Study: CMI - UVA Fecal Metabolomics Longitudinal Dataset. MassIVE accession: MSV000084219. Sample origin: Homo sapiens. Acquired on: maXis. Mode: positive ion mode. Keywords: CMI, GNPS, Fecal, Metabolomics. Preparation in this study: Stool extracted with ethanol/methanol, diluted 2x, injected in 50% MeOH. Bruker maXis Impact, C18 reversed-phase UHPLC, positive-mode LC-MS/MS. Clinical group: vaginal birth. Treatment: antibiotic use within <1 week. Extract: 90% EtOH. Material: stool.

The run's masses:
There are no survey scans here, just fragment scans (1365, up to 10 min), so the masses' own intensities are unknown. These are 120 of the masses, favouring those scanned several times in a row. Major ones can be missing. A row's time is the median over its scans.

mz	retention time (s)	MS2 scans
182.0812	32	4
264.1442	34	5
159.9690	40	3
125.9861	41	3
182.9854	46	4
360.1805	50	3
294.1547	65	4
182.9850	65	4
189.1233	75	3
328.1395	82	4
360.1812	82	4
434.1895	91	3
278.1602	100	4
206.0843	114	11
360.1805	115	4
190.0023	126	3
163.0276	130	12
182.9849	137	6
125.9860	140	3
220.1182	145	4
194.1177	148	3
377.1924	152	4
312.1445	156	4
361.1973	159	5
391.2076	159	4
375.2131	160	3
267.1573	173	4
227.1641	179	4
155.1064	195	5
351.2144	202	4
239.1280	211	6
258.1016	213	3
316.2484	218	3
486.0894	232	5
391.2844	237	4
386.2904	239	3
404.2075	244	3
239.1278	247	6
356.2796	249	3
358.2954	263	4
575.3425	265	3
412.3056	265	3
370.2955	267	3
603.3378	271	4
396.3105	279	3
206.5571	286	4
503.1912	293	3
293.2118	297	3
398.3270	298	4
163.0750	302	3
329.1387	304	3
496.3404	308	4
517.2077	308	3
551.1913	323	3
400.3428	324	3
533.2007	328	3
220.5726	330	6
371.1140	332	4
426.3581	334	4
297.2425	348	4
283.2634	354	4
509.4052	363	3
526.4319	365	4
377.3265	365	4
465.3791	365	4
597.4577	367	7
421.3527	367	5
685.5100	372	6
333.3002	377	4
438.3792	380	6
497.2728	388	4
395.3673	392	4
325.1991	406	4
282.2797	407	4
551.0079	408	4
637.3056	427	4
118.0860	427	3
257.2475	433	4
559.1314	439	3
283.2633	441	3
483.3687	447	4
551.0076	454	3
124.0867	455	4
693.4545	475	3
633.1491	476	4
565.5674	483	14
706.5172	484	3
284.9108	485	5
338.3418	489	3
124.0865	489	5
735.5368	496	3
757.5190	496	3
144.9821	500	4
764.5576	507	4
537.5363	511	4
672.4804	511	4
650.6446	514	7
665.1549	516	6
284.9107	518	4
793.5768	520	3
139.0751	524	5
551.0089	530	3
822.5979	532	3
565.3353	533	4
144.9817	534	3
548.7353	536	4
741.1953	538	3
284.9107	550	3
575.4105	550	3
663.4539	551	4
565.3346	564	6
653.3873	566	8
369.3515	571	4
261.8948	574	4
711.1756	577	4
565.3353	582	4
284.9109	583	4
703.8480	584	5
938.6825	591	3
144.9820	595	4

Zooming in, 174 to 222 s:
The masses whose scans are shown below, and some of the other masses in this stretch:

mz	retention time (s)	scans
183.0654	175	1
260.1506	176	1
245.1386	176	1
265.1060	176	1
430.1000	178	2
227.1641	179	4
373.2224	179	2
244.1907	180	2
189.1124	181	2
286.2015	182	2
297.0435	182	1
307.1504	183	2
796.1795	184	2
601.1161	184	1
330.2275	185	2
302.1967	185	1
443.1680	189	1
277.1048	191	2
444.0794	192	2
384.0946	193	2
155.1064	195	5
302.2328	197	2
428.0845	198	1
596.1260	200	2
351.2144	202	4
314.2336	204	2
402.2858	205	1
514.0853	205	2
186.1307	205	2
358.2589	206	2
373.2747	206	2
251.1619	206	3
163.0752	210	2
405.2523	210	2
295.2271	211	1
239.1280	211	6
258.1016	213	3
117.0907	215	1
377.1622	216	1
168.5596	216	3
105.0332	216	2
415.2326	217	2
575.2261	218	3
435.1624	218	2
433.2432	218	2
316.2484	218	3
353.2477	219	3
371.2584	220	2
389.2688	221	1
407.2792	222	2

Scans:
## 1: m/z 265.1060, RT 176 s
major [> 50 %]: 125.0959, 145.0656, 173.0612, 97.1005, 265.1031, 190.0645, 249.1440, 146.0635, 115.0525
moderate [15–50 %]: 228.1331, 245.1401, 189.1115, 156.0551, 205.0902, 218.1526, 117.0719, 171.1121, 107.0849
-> The ion is C14H17O5+. This scan alone may not settle the call.

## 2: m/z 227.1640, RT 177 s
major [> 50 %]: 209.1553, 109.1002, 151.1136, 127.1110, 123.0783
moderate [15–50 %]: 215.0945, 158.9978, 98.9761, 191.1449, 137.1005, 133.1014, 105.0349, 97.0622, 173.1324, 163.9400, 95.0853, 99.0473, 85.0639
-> The ion is C13H23O3+. Some main peaks are unassigned, so the spectrum may be mixed.

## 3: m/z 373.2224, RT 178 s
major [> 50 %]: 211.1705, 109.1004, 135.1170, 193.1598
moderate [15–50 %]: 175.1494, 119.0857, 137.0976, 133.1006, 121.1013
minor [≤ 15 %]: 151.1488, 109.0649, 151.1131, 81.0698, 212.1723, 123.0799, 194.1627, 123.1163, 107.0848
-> [M+H]+ of C19H32O7; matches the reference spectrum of CC1=C(CCC(C)OC2OC(CO)C(O)C(O)C2O)C(C)(C)CC(=O)C1. Stereochemistry is not determined.
Annotated peaks:
m/z 81.0698 C6H9+
m/z 107.0848 C8H11+
m/z 109.0649 C7H9O+
m/z 109.1004 C8H13+
m/z 119.0857 C9H11+
m/z 121.1013 C9H13+
m/z 123.0799 C8H11O+
m/z 123.1163 C9H15+
m/z 133.1006 C10H13+
m/z 135.1170 C10H15+
m/z 151.1488 C11H19+

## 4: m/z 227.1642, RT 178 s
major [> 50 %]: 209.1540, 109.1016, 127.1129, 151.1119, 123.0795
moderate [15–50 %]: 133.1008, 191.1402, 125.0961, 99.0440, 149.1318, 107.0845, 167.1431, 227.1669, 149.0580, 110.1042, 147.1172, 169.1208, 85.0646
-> Ion C13H23O3+, likely [M+H]+ of C13H22O3; structure open.
Annotated peaks:
m/z 85.0646 C5H9O+
m/z 99.0440 C5H7O2+
m/z 107.0845 C8H11+
m/z 109.1016 C8H13+
m/z 123.0795 C8H11O+
m/z 125.0961 C8H13O+
m/z 133.1008 C10H13+
m/z 147.1172 C11H15+
m/z 149.1318 C11H17+ (loss of C2H6O3)
m/z 151.1119 C10H15O+ (loss of C3H8O2)
m/z 167.1431 C11H19O+ (loss of C2H4O2)
m/z 209.1540 C13H21O2+ (loss of H2O)
Candidates for C13H22O3 [M+H]+, with the chance of each:
6,6-dimethyl-2,5,10-undecanetrione, CC(=O)CCCC(C)(C)C(=O)CCC(C)=O (0.19)
none of these (0.81)

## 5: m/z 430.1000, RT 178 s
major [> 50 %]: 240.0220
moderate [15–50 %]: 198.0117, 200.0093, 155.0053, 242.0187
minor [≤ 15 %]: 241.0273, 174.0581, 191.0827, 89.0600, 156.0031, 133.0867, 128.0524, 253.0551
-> Fragments with one fitting formula: 89.0600 C4H9O2+. No confident formula. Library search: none.

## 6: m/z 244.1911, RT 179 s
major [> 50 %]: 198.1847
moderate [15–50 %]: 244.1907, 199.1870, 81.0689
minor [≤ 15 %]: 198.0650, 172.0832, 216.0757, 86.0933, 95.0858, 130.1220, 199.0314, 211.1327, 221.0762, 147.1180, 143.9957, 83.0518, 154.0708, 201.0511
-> The ion is C13H26NO3+.
Annotated peaks:
m/z 81.0689 C6H9+
m/z 95.0858 C7H11+
m/z 130.1220 C7H16NO+
m/z 198.1847 C12H24NO+ (loss of CH2O2)
m/z 244.1907 C13H26NO3+ (precursor)

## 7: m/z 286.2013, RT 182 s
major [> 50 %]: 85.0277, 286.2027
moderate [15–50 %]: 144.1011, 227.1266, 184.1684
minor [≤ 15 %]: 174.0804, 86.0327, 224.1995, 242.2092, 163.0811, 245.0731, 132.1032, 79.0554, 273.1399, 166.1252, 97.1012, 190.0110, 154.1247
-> Level 3: CAR 8:1 | C15H27NO4 | [M+H]+.
Annotated peaks:
m/z 85.0277 C4H5O2+
m/z 97.1012 C7H13+
m/z 144.1011 C7H14NO2+
m/z 227.1266 C12H19O4+ (loss of C3H9N)
m/z 286.2027 C15H28NO4+ (precursor)

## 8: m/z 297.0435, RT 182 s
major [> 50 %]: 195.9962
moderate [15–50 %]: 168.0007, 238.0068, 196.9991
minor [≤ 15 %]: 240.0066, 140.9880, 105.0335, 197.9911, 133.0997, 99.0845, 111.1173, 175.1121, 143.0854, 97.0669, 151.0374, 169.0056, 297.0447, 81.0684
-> Precursor loses C5H7NO3 to 168.0007. Fragments with one fitting formula: 143.0854 C11H11+. No confident formula. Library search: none.

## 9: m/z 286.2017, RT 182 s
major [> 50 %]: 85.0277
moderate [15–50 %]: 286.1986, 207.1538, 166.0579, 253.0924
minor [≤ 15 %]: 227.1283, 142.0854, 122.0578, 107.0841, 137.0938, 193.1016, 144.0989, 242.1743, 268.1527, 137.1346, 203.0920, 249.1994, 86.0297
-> The ion is C15H28NO4+.
Annotated peaks:
m/z 85.0277 C4H5O2+
m/z 142.0854 C7H12NO2+
m/z 227.1283 C12H19O4+ (loss of C3H9N)
m/z 242.1743 C13H24NO3+ (loss of C2H4O)
m/z 286.1986 C15H28NO4+ (precursor)

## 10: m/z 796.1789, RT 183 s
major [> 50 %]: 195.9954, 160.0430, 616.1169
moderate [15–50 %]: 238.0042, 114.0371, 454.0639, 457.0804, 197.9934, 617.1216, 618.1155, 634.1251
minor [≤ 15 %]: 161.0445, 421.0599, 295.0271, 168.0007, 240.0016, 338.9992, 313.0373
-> Precursor loses C6H10O5 to 634.1251, C6H12O6 to 616.1169. No confident formula. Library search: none.

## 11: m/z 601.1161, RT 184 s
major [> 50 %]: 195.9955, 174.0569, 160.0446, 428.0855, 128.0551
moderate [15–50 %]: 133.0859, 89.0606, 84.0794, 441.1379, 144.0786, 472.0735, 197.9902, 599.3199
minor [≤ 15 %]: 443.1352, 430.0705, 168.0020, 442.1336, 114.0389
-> Precursor loses C5H7NO3 to 472.0735. Fragments with one fitting formula: 133.0859 C6H13O3+. No confident formula. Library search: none.

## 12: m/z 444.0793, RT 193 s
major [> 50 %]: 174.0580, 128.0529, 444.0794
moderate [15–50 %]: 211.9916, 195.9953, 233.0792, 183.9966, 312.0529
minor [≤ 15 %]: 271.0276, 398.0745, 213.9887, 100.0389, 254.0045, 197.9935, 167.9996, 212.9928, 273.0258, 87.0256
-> Ion C18H20ClFN3O5S+, likely [M+H]+ of C18H19ClFN3O5S; structure open.
Annotated peaks:
m/z 87.0256 C4H7S+
m/z 100.0389 C4H6NO2+
m/z 128.0529 C6H10NS+
m/z 167.9996 C3H7ClN3OS+
m/z 174.0580 C7H12NO2S+
m/z 233.0792 C14H14FS+
m/z 273.0258 C11H11ClFN2OS+
m/z 312.0529 C16H11ClN3O2+
m/z 398.0745 C17H18ClFN3O3S+ (loss of CH2O2)
m/z 444.0794 C18H20ClFN3O5S+ (precursor)
Candidates for C18H19ClFN3O5S [M+H]+, with the chance of each:
CC1(C)SC(CNC(=O)c2c(-c3c(F)cccc3Cl)noc2CO)NC1C(=O)O (in silico) (0.11)
none of these (0.89)

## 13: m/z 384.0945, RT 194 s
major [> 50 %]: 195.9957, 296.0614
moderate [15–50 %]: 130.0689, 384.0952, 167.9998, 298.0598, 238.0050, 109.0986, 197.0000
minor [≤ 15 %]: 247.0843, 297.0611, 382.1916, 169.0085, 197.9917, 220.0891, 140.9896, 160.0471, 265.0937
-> Ion C17H20ClFN3O2S+, likely [M+H]+ of C17H19ClFN3O2S; structure open.
Annotated peaks:
m/z 130.0689 C6H12NS+
m/z 140.9896 C7H3ClF+
m/z 167.9998 C3H7ClN3OS+
m/z 296.0614 C13H15ClN3OS+ (loss of C4H5FO)
m/z 297.0611 C14H15ClFN2S+ (loss of C3H5NO2)
m/z 298.0598 C15H16ClFOS+•
m/z 384.0952 C17H20ClFN3O2S+ (precursor)
Candidates for C17H19ClFN3O2S [M+H]+, with the chance of each:
Cc1onc(-c2c(F)cccc2Cl)c1C(=O)NCC1NCC(C)(C)S1 (in silico) (0.15)
CC(C)N(C)C(=O)C1CSCN1C(=O)c1cc2c(Cl)cc(F)cc2[nH]1 (0.11)
none of these (0.74)

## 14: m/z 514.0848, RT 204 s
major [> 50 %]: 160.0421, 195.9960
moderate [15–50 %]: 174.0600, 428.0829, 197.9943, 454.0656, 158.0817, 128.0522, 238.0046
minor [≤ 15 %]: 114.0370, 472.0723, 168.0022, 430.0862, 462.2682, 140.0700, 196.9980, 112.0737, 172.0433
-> Best ion formula, uncertain: C21H22ClFN3O7S+.
Annotated peaks:
m/z 114.0370 C5H8NS+
m/z 128.0522 C6H10NS+
m/z 140.0700 C7H10NO2+
m/z 158.0817 C7H12NO3+
m/z 160.0421 C6H10NO2S+
m/z 168.0022 C6H3FN3S+
m/z 472.0723 C19H20ClFN3O6S+ (loss of C2H2O)

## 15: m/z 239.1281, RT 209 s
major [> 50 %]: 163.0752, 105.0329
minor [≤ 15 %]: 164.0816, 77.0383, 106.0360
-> Ion C13H19O4+, likely [M+H]+ of C13H18O4; structure open.
Annotated peaks:
m/z 77.0383 C6H5+
m/z 105.0329 C7H5O+
m/z 163.0752 C10H11O2+ (loss of C3H8O2)

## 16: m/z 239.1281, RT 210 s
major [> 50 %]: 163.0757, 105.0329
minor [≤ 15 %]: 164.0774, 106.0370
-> Ion C13H19O4+, likely [M+H]+ of C13H18O4; structure open. Class: Benzene and substituted derivatives.
Annotated peaks:
m/z 105.0329 C7H5O+
m/z 163.0757 C10H11O2+ (loss of C3H8O2)

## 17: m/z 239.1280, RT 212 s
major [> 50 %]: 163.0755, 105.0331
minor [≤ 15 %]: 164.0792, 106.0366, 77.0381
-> Ion C13H19O4+, likely [M+H]+ of C13H18O4; structure open. Class: Benzene and substituted derivatives.
Annotated peaks:
m/z 77.0381 C6H5+
m/z 105.0331 C7H5O+
m/z 163.0755 C10H11O2+ (loss of C3H8O2)

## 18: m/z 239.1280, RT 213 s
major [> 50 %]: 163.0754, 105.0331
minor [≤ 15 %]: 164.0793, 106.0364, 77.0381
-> Ion C13H19O4+, likely [M+H]+ of C13H18O4; structure open.
Annotated peaks:
m/z 77.0381 C6H5+
m/z 105.0331 C7H5O+
m/z 163.0754 C10H11O2+ (loss of C3H8O2)

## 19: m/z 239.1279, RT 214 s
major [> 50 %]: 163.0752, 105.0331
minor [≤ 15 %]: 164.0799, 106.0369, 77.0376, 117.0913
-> Ion C13H19O4+, likely [M+H]+ of C13H18O4; structure open.
Annotated peaks:
m/z 77.0376 C6H5+
m/z 105.0331 C7H5O+
m/z 117.0913 C6H13O2+
m/z 163.0752 C10H11O2+ (loss of C3H8O2)

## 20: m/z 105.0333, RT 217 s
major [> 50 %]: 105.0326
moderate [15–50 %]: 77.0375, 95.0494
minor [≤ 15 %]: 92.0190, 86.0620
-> The ion is C7H5O+. May be an in-source fragment.
Annotated peaks:
m/z 77.0375 C6H5+ (loss of CO)
m/z 105.0326 C7H5O+ (precursor)

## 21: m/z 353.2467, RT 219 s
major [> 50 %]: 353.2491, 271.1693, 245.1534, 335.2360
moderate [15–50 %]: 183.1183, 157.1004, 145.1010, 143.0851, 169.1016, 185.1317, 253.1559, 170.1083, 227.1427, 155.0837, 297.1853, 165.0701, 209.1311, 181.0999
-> The ion is C24H33O2+. Class: Steroids and steroid derivatives.
Annotated peaks:
m/z 143.0851 C11H11+
m/z 145.1010 C11H13+
m/z 157.1004 C12H13+
m/z 165.0701 C13H9+
m/z 169.1016 C13H13+
m/z 170.1083 C13H14+•
m/z 185.1317 C14H17+
m/z 227.1427 C16H19O+
m/z 245.1534 C16H21O2+
m/z 271.1693 C18H23O2+ (loss of C6H10)
m/z 297.1853 C20H25O2+ (loss of C4H8)
m/z 335.2360 C24H31O+ (loss of H2O)
m/z 353.2491 C24H33O2+ (precursor)

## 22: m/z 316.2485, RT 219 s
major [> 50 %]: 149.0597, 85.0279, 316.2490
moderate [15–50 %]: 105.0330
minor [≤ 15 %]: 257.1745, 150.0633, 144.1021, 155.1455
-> Fragments are those of a acylcarnitine. Mass fits CAR 10:0, C17H33NO4, as [M+H]+.
Annotated peaks:
m/z 85.0279 C4H5O2+
m/z 105.0330 C7H5O+
m/z 144.1021 C7H14NO2+
m/z 149.0597 C9H9O2+
m/z 257.1745 C14H25O4+ (loss of C3H9N)
m/z 316.2490 C17H34NO4+ (precursor)

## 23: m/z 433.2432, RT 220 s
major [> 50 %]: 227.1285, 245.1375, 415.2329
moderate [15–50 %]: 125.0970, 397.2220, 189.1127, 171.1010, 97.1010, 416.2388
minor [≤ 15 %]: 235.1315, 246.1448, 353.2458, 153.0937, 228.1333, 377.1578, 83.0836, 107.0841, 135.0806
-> Best ion formula, uncertain: C21H37O9+.
Annotated peaks:
m/z 97.1010 C7H13+
m/z 135.0806 C9H11O+
m/z 171.1010 C9H15O3+
m/z 189.1127 C9H17O4+
m/z 227.1285 C12H19O4+
m/z 245.1375 C12H21O5+
m/z 397.2220 C21H33O7+ (loss of 2 H2O)
m/z 415.2329 C21H35O8+ (loss of H2O)

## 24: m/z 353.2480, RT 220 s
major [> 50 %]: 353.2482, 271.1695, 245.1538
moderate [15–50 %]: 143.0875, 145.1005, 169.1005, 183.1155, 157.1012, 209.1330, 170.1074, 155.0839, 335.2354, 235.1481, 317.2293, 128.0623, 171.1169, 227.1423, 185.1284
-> The ion is C24H33O2+.
Annotated peaks:
m/z 128.0623 C10H8+•
m/z 145.1005 C11H13+
m/z 157.1012 C12H13+
m/z 169.1005 C13H13+
m/z 171.1169 C13H15+
m/z 209.1330 C16H17+
m/z 227.1423 C16H19O+
m/z 235.1481 C18H19+
m/z 245.1538 C16H21O2+
m/z 271.1695 C18H23O2+ (loss of C6H10)
m/z 335.2354 C24H31O+ (loss of H2O)
m/z 353.2482 C24H33O2+ (precursor)

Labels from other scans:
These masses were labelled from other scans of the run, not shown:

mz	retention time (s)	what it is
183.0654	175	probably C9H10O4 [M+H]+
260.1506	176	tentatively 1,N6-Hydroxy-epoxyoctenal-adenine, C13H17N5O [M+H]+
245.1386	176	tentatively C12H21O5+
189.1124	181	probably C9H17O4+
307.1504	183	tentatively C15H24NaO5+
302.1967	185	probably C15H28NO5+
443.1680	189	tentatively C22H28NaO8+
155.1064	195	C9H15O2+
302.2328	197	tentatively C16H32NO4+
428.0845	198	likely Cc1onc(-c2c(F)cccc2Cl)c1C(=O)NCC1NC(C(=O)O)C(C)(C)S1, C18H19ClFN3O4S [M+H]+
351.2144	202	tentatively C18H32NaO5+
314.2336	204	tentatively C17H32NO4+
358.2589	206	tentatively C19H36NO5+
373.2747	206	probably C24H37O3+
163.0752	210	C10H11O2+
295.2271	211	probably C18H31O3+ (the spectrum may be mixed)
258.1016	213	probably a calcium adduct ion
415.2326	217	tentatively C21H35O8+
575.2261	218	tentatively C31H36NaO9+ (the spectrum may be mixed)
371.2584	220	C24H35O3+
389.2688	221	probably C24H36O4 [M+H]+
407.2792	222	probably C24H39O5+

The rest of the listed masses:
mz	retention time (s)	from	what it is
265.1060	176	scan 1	probably C14H17O5+
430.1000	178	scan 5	unlabelled
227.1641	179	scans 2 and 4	probably C13H22O3 [M+H]+
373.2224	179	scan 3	putatively CC1=C(CCC(C)OC2OC(CO)C(O)C(O)C2O)C(C)(C)CC(=O)C1 or an isomer, C19H32O7 [M+H]+
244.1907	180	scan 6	C13H26NO3+
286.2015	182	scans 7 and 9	CAR 8:1, C15H27NO4 [M+H]+
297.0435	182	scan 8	unlabelled
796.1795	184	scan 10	unlabelled
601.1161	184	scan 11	unlabelled
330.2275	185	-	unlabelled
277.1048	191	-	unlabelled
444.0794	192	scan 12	probably C18H19ClFN3O5S [M+H]+
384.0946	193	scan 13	probably C17H19ClFN3O2S [M+H]+
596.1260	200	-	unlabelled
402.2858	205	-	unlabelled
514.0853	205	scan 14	tentatively C21H22ClFN3O7S+
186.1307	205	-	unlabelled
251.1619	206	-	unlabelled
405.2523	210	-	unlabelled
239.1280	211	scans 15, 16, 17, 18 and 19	probably C13H18O4 [M+H]+
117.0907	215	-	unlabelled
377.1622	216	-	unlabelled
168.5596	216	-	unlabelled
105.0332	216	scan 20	C7H5O+
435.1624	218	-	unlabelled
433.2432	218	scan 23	tentatively C21H37O9+
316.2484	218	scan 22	CAR 10:0, C17H33NO4 [M+H]+
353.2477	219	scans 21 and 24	C24H33O2+